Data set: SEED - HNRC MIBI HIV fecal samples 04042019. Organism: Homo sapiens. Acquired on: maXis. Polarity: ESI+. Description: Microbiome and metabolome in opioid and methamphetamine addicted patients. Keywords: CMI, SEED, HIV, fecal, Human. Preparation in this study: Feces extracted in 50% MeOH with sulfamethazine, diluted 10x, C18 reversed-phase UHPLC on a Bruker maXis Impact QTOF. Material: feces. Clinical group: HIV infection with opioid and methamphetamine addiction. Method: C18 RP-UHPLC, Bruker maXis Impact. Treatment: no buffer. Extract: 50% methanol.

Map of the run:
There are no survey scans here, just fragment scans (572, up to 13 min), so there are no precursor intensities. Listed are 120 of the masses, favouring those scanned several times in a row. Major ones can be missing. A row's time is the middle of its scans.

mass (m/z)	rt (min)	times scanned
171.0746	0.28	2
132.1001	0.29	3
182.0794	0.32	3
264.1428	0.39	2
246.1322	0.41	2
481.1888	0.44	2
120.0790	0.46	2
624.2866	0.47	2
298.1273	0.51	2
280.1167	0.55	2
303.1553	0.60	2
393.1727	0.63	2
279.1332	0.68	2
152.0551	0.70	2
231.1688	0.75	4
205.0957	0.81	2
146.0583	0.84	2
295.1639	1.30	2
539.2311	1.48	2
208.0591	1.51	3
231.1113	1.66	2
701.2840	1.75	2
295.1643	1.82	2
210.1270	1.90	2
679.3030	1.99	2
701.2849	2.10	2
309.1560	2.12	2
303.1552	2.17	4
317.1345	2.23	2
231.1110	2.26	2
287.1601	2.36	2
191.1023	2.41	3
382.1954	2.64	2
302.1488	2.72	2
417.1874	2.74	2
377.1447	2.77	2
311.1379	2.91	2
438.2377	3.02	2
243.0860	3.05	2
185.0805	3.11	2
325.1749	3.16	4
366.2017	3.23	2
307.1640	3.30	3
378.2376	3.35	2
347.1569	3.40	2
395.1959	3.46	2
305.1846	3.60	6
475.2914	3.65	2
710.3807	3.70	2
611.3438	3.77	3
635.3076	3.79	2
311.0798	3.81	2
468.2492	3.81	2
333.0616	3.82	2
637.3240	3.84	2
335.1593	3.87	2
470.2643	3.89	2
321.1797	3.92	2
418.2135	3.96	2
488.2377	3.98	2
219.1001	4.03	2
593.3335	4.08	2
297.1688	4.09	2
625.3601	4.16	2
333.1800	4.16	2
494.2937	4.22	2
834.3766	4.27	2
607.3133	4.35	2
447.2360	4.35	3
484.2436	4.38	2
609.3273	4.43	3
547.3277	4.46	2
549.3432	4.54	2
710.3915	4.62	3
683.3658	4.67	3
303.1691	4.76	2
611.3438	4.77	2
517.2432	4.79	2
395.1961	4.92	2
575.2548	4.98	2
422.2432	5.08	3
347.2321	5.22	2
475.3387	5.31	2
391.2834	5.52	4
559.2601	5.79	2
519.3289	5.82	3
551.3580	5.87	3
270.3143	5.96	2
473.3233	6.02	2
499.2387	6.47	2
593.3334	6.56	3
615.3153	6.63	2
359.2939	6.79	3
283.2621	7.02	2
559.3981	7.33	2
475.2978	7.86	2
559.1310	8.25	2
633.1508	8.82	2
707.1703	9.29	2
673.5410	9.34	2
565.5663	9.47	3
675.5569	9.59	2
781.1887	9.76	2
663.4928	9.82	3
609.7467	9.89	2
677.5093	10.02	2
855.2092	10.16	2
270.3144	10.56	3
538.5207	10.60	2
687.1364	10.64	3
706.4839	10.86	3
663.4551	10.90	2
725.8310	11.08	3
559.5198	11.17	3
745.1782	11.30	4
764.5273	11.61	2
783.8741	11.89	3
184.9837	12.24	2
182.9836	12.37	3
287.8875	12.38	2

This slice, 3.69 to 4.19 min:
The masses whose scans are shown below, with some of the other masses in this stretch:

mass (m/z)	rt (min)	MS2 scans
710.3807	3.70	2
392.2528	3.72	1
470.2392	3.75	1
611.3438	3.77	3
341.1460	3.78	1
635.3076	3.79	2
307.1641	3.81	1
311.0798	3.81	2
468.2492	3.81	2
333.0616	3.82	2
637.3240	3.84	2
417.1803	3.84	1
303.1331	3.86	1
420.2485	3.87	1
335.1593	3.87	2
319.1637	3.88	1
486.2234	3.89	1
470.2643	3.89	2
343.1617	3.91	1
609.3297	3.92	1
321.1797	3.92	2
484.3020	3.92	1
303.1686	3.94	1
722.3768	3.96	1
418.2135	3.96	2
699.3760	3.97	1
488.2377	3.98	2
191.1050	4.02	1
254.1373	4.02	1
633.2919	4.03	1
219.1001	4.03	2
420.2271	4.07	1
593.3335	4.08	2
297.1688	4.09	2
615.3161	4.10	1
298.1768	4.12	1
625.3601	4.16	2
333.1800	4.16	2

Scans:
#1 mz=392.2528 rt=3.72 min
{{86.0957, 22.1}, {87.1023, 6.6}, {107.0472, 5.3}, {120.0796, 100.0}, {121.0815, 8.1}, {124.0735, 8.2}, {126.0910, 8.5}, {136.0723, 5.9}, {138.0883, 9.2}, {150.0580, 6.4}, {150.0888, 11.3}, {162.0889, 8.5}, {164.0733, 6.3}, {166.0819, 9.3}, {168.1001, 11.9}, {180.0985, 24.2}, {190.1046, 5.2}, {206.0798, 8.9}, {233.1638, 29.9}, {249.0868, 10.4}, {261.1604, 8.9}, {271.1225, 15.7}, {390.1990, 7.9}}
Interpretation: Tentatively Leu-Ile-Phe, CCC(C)C(NC(=O)C(N)CC(C)C)C(=O)NC(Cc1ccccc1)C(=O)O or a related isomer (C21H33N3O4, [M+H]+).
Peak formulas, by exact mass: 86.0957 = C5H12N+ | 107.0472 = C7H7O+ | 120.0796 = C8H10N+ | 124.0735 = C7H10NO+ | 126.0910 = C7H12NO+ | 150.0888 = C9H12NO+ | 162.0889 = C10H12NO+ | 168.1001 = C9H14NO2+ | 190.1046 = C8H16NO4+ | 206.0798 = C11H12NO3+ | 233.1638 = C14H21N2O+ | 261.1604 = C20H21+

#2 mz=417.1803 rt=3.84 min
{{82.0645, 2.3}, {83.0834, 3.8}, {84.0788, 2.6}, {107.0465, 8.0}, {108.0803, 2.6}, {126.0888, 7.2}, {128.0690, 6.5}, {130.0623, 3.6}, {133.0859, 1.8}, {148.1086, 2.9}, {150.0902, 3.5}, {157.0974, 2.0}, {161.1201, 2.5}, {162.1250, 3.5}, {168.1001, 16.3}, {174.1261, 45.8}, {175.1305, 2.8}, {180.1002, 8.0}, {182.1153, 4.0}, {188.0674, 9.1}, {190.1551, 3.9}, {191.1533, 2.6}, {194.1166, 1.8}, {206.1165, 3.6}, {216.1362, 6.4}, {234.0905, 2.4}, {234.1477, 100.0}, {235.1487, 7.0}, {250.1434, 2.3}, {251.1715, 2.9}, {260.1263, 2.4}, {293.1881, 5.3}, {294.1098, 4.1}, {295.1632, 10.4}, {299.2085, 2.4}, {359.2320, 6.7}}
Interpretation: Ion formula C25H25N2O4+; adduct and structure open. A better scan would help confirm this.

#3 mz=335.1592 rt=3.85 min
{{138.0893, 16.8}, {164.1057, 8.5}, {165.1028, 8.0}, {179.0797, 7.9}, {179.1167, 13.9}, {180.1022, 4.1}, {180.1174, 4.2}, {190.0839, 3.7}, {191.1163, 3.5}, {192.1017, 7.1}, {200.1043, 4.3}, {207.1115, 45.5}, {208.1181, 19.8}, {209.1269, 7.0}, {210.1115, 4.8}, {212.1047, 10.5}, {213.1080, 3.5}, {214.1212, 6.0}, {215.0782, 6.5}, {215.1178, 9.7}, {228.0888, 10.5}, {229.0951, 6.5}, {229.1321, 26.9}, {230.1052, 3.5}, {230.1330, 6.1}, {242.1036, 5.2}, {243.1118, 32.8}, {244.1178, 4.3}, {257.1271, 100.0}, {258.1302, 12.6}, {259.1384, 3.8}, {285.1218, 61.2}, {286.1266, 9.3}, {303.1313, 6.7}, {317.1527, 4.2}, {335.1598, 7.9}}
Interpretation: Likely calcium adduct ion: CaC11H27N4O5+.

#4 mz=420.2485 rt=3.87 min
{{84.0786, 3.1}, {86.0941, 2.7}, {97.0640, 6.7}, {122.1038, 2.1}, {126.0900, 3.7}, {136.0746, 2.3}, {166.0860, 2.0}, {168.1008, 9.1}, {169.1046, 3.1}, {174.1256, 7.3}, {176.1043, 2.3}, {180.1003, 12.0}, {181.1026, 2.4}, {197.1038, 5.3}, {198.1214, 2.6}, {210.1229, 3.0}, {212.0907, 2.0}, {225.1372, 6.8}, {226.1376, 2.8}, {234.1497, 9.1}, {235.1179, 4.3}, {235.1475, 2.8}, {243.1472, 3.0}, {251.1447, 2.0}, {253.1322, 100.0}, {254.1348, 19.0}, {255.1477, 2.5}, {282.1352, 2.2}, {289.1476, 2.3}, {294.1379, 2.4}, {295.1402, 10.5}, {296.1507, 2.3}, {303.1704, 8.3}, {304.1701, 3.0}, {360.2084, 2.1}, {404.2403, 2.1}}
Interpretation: Tentative composition C22H34N3O5+. A better scan would help confirm this.

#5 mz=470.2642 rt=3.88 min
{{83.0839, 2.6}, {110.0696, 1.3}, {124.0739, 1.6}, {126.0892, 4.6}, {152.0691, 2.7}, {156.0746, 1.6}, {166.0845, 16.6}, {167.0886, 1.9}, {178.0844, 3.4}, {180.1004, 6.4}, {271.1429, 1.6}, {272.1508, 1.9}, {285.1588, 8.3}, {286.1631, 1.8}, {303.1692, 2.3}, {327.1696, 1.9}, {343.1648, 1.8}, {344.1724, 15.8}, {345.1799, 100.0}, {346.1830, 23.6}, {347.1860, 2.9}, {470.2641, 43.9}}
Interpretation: Ranked ion formulas (unconfirmed): C26H36N3O5+, score 0.17. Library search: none.

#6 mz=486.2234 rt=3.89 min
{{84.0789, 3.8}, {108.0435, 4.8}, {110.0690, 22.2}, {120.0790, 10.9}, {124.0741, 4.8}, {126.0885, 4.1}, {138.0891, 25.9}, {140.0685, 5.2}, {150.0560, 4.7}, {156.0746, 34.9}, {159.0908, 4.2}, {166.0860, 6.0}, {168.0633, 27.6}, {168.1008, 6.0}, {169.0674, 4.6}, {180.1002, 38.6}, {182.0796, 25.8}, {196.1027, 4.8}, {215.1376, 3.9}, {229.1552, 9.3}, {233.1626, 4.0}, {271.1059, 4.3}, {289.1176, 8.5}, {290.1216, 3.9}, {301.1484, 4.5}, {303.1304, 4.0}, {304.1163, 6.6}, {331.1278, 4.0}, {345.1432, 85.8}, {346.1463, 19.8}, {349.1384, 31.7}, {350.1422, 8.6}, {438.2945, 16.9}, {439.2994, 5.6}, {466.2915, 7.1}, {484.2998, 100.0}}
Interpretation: Small ions: 156.0746 C6H10N3O2+, 120.0790 C8H10N+. No formula scored well. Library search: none.

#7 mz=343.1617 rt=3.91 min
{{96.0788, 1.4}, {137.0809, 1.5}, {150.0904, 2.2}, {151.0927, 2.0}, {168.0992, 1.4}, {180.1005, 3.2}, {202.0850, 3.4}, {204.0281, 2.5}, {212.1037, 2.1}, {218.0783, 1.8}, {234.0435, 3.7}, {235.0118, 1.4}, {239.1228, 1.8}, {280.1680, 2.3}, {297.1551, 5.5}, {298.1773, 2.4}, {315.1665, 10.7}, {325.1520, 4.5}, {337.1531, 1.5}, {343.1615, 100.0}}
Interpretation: Tentative composition C17H24N2NaO4+.
Peak formulas, by exact mass: 96.0788 = C6H10N+ | 150.0904 = C9H12NO+ | 168.0992 = C9H14NO2+ | 180.1005 = C10H14NO2+ | 202.0850 = C12H12NO2+ | 204.0281 = C10H6NO4+ | 218.0783 = C12H12NO3+ | 239.1228 = C11H20NaO4+ | 297.1551 = C16H22N2NaO2+ loss of CH2O2 | 315.1665 = C16H24N2NaO3+ loss of CO | 343.1615 = C17H24N2NaO4+ precursor

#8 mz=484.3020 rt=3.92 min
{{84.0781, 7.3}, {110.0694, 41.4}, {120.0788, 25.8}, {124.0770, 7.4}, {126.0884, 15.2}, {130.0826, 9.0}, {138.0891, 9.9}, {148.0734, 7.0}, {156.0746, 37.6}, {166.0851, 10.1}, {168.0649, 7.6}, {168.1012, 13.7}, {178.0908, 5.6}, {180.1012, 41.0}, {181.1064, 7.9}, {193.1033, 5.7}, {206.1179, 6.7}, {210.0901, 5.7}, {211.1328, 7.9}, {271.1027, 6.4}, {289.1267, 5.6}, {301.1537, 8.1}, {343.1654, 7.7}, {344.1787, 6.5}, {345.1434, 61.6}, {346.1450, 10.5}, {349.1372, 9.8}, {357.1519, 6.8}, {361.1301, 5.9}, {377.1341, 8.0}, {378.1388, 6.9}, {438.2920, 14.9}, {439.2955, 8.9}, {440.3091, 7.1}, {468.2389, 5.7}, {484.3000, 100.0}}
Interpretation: Precursor loses CO2 to 440.3091, CH2O2 to 438.2920. Small ions: 168.1012 C9H14NO2+, 156.0746 C6H10N3O2+, 120.0788 C8H10N+. No formula scored well. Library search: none.

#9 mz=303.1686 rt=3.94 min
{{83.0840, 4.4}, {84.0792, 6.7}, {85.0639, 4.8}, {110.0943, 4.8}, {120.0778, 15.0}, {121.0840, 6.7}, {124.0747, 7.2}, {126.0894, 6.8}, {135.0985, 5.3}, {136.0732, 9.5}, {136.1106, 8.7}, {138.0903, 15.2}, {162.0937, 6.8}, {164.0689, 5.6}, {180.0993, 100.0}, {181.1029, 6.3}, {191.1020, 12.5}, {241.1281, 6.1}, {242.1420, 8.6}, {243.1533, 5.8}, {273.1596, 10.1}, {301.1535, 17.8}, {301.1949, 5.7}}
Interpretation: Tentative composition C17H23N2O3+. Possibly formed in the source.
Peak formulas, by exact mass: 83.0840 = C6H11+ | 84.0792 = C5H10N+ | 85.0639 = C5H9O+ | 110.0943 = C7H12N+ | 124.0747 = C7H10NO+ | 126.0894 = C7H12NO+ | 136.0732 = C8H10NO+ | 136.1106 = C9H14N+ | 138.0903 = C8H12NO+ | 164.0689 = C9H10NO2+ | 180.0993 = C10H14NO2+

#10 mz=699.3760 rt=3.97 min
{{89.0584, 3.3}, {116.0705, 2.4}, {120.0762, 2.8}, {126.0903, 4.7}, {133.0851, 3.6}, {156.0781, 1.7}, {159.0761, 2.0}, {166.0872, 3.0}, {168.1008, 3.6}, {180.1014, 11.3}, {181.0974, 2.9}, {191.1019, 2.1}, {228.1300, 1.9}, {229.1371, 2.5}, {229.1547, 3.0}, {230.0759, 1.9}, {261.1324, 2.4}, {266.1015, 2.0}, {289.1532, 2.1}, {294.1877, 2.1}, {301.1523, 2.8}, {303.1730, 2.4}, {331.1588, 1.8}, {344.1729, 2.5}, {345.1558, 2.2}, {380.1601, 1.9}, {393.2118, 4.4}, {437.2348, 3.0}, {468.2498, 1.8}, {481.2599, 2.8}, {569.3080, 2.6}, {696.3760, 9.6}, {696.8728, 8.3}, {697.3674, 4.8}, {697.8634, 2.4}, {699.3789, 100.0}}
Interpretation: Small ions: 133.0851 C6H13O3+, 89.0584 C4H9O2+. No formula scored well. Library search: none.

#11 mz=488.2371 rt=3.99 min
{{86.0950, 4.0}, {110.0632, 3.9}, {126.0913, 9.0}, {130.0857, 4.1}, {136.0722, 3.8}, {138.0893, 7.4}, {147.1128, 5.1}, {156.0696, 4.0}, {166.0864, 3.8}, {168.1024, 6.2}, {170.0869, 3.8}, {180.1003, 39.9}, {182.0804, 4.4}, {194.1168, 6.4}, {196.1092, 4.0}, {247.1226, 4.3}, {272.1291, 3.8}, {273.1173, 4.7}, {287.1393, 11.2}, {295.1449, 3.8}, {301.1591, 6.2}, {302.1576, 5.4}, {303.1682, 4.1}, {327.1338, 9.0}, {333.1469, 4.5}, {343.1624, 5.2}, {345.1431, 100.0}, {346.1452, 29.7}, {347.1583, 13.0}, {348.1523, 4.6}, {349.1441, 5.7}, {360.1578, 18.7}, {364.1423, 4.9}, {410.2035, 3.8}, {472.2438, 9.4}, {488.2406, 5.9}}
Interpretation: Tentative composition C25H34N3O7+. A better scan would help confirm this.
Peak formulas, by exact mass: 130.0857 = C6H12NO2+ | 138.0893 = C8H12NO+ | 180.1003 = C10H14NO2+ | 182.0804 = C9H12NO3+ | 194.1168 = C11H16NO2+ | 302.1576 = C14H24NO6+ | 303.1682 = C17H23N2O3+ | 327.1338 = C23H19O2+ | 333.1469 = C22H21O3+ | 343.1624 = C19H23N2O4+ | 360.1578 = C23H22NO3+

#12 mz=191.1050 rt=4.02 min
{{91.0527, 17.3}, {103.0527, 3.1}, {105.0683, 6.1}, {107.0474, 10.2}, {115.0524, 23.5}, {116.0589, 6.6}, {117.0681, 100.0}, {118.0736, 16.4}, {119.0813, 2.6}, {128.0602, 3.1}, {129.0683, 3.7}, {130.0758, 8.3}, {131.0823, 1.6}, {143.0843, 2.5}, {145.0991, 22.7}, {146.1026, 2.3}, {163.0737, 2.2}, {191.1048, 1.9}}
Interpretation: Ion formula C12H15O2+; adduct and structure open.
Peak formulas, by exact mass: 91.0527 = C7H7+ | 105.0683 = C8H9+ loss of C4H6O2 | 107.0474 = C7H7O+ loss of C5H8O | 115.0524 = C9H7+ loss of C3H8O2 | 117.0681 = C9H9+ loss of C3H6O2 | 145.0991 = C11H13+ loss of CH2O2 | 191.1048 = C12H15O2+ precursor

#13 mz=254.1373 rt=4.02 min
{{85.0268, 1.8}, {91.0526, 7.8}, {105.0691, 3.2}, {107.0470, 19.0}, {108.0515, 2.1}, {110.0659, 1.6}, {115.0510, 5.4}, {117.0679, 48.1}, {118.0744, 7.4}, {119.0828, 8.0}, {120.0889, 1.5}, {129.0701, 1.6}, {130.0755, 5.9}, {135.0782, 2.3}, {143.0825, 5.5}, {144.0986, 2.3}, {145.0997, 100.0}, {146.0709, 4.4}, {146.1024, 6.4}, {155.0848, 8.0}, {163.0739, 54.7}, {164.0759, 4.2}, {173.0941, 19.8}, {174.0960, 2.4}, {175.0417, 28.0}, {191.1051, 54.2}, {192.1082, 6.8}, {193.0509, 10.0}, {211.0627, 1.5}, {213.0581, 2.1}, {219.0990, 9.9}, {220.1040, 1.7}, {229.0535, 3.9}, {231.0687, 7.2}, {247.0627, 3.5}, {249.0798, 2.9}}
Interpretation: Likely Ibuprofen carboxy acid, CC(Cc1ccc(C(C)C(=O)O)cc1)C(=O)O (C13H16O4, [M+NH4]+). Class: Phenylpropanoic acids.
Peak formulas, by exact mass: 91.0526 = C7H7+ benzyl/tropylium | 107.0470 = C7H7O+ | 117.0679 = C9H9+ | 145.0997 = C11H13+ | 155.0848 = C12H11+ | 163.0739 = C10H11O2+ loss of C3H9NO2 | 173.0941 = C12H13O+ | 191.1051 = C12H15O2+ loss of CH5NO2 | 219.0990 = C13H15O3+ loss of H2O + NH3
Ranked candidates for C13H16O4 [M+NH4]+: Ibuprofen carboxy acid, CC(Cc1ccc(C(C)C(=O)O)cc1)C(=O)O (0.84) | 2-[3-(1-carboxyethyl)-5-methylphenyl]propanoic acid, Cc1cc(C(C)C(=O)O)cc(C(C)C(=O)O)c1 (0.04) | something else (0.12)

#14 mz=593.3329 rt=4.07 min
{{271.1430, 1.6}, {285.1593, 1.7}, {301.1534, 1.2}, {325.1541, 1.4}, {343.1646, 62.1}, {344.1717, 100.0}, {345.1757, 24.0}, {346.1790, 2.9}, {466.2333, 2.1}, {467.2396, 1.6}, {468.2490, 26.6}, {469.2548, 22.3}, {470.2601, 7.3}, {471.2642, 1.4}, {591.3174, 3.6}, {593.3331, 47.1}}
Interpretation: C33H45N4O6+; most likely C33H44N4O6 as [M+H]+. No structure assigned.
Peak formulas, by exact mass: 343.1646 = C24H23O2+ | 344.1717 = C22H22N3O+ | 468.2490 = C31H34NO3+ | 469.2548 = C28H37O6+ | 593.3331 = C33H45N4O6+ precursor
Ranked candidates for C33H44N4O6 [M+H]+: CCC1=C(C)C(=O)NC1CC1=NC(=Cc2[nH]c(CC3NC(=O)C(CC)C3C)c(C)c2CCC(=O)O)C(CCC(=O)O)=C1C (in silico) (0.12) | CCC=C(C)C(Cc1[nH]c(C=C2N=C(CC3NC(=O)C(C)=C3CC)C(C)=C2CCC(=O)O)c(CCC(=O)O)c1C)NC=O (0.04) | something else (0.84)

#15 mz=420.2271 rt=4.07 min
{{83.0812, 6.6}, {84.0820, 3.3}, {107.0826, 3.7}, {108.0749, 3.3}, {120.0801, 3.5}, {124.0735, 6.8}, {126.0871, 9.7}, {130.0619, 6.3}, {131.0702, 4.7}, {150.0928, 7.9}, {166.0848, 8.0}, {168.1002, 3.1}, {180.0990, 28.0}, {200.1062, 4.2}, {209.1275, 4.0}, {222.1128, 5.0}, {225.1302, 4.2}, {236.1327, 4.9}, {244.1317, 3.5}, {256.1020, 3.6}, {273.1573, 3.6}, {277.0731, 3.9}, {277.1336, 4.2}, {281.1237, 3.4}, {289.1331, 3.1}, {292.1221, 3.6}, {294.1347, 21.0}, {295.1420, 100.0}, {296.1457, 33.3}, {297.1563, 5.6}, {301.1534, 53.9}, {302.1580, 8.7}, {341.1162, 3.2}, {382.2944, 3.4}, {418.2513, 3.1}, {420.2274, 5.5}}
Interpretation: Tentative composition C25H30N3O3+.
Peak formulas, by exact mass: 124.0735 = C7H10NO+ | 166.0848 = C9H12NO2+ | 180.0990 = C10H14NO2+ | 200.1062 = C13H14NO+ | 209.1275 = C11H17N2O2+ | 294.1347 = C18H18N2O2+• | 295.1420 = C18H19N2O2+ | 297.1563 = C18H21N2O2+ | 301.1534 = C17H21N2O3+ | 420.2274 = C25H30N3O3+ precursor

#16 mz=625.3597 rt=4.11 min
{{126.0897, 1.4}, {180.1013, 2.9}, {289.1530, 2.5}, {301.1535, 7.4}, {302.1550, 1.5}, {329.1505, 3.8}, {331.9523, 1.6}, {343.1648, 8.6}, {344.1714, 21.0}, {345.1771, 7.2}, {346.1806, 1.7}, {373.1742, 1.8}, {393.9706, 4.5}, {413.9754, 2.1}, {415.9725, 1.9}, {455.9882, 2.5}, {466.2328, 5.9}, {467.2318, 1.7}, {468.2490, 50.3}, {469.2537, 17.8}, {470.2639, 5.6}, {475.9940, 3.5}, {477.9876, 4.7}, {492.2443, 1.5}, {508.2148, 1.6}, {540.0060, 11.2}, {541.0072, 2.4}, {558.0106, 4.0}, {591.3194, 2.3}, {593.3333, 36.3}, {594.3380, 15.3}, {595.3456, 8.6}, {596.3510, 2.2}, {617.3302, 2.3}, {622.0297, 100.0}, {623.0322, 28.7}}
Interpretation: C34H49N4O7+; most likely C34H48N4O7 as [M+H]+. No structure assigned.

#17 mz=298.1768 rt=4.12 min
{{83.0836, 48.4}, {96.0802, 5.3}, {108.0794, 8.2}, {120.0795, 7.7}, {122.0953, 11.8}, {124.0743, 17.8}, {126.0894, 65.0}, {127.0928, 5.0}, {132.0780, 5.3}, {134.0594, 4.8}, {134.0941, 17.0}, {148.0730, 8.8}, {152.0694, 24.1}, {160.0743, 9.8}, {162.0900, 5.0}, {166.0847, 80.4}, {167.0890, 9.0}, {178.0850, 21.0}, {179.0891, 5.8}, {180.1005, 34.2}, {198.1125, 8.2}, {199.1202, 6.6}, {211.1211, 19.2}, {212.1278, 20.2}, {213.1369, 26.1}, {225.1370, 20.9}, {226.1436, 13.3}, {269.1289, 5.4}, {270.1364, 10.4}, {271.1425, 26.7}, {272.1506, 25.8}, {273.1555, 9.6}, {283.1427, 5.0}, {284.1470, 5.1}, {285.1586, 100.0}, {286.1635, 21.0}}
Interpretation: Small ions: 152.0694 C8H10NO2+, 122.0953 C8H12N+, 120.0795 C8H10N+, 108.0794 C7H10N+, 96.0802 C6H10N+, 83.0836 C6H11+. No formula scored well. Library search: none.

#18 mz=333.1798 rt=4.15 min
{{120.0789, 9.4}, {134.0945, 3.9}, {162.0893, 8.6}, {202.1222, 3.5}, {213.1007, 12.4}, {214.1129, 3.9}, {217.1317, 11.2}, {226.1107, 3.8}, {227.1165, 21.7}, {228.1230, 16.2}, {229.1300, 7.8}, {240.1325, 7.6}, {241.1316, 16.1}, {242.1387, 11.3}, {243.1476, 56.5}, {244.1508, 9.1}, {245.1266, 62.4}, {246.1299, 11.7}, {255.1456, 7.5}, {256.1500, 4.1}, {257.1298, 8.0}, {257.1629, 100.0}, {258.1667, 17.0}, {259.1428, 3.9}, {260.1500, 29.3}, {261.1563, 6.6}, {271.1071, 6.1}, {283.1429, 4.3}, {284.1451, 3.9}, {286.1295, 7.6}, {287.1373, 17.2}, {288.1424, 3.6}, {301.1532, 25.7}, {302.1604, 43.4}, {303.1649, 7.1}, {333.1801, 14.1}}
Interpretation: C18H25N2O4+; most likely C18H24N2O4 as [M+H]+. No structure assigned.
Peak formulas, by exact mass: 120.0789 = C8H10N+ | 162.0893 = C10H12NO+ | 213.1007 = C13H13N2O+ | 217.1317 = C13H17N2O+ | 227.1165 = C14H15N2O+ | 228.1230 = C14H16N2O+• | 229.1300 = C14H17N2O+ | 241.1316 = C15H17N2O+ loss of C3H8O3 | 242.1387 = C15H18N2O+• | 243.1476 = C15H19N2O+ loss of C3H6O3 | 245.1266 = C14H17N2O2+ loss of C4H8O2 | 255.1456 = C16H19N2O+ loss of C2H6O3 | 256.1500 = C13H22NO4+ loss of C5H3N | 257.1629 = C16H21N2O+ loss of C2H4O3 | 260.1500 = C15H20N2O2+• | 283.1429 = C17H19N2O2+ | 287.1373 = C16H19N2O3+ loss of C2H6O | 301.1532 = C17H21N2O3+ loss of CH4O | 302.1604 = C17H22N2O3+• | 333.1801 = C18H25N2O4+ precursor

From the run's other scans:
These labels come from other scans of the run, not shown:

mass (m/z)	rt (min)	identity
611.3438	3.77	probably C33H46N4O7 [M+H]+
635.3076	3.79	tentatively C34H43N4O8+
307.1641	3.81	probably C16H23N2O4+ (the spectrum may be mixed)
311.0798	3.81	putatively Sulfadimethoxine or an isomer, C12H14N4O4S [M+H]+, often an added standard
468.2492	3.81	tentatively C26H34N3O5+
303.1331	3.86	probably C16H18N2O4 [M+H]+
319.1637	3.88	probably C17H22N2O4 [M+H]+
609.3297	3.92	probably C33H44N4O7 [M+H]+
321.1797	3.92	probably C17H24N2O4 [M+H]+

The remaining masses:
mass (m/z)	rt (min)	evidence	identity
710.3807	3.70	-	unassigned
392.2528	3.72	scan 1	tentatively Leu-Ile-Phe or an isomer, C21H33N3O4 [M+H]+
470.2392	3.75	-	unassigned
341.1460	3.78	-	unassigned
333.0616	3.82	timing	probably [M+Na]+ of the molecule that gives 311.0798 (putatively Sulfadimethoxine or an isomer), often an added standard
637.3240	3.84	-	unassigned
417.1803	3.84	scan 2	probably C25H25N2O4+
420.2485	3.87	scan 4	tentatively C22H34N3O5+
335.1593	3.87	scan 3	probably a calcium adduct ion
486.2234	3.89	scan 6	unassigned
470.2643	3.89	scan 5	unassigned
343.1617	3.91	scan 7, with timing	probably [M+Na]+ of the molecule that gives 321.1797 (C17H24N2O4)
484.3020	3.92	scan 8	unassigned
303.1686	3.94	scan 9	tentatively C17H23N2O3+
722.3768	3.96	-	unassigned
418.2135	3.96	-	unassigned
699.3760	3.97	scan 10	unassigned
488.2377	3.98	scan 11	tentatively C25H34N3O7+
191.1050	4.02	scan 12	C12H15O2+
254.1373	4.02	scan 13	likely Ibuprofen carboxy acid, C13H16O4 [M+NH4]+
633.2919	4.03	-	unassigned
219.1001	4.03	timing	probably [M+H-H2O]+ of the molecule that gives 254.1373 (likely Ibuprofen carboxy acid)
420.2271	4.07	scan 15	tentatively C25H30N3O3+
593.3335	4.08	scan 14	probably C33H44N4O6 [M+H]+
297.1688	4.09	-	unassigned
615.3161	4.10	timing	probably [M+Na]+ of the molecule that gives 593.3335 (C33H44N4O6)
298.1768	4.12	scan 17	unassigned
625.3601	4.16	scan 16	probably C34H48N4O7 [M+H]+
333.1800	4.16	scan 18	probably C18H24N2O4 [M+H]+

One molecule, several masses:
- At 3.81 min, 2 masses probably come from one molecule, putatively Sulfadimethoxine or an isomer (C12H14N4O4S), often an added standard: 311.0798 [M+H]+ and 333.0616 [M+Na]+.
- At 3.92 min, 2 masses probably come from one molecule, C17H24N2O4: 321.1797 [M+H]+ and 343.1617 [M+Na]+.
- At 4.02 min, 2 masses probably come from one molecule, likely Ibuprofen carboxy acid (C13H16O4): 254.1373 [M+NH4]+ and 219.1001 [M+H-H2O]+.
- At 4.08 min, 2 masses probably come from one molecule, C33H44N4O6: 593.3335 [M+H]+ and 615.3161 [M+Na]+.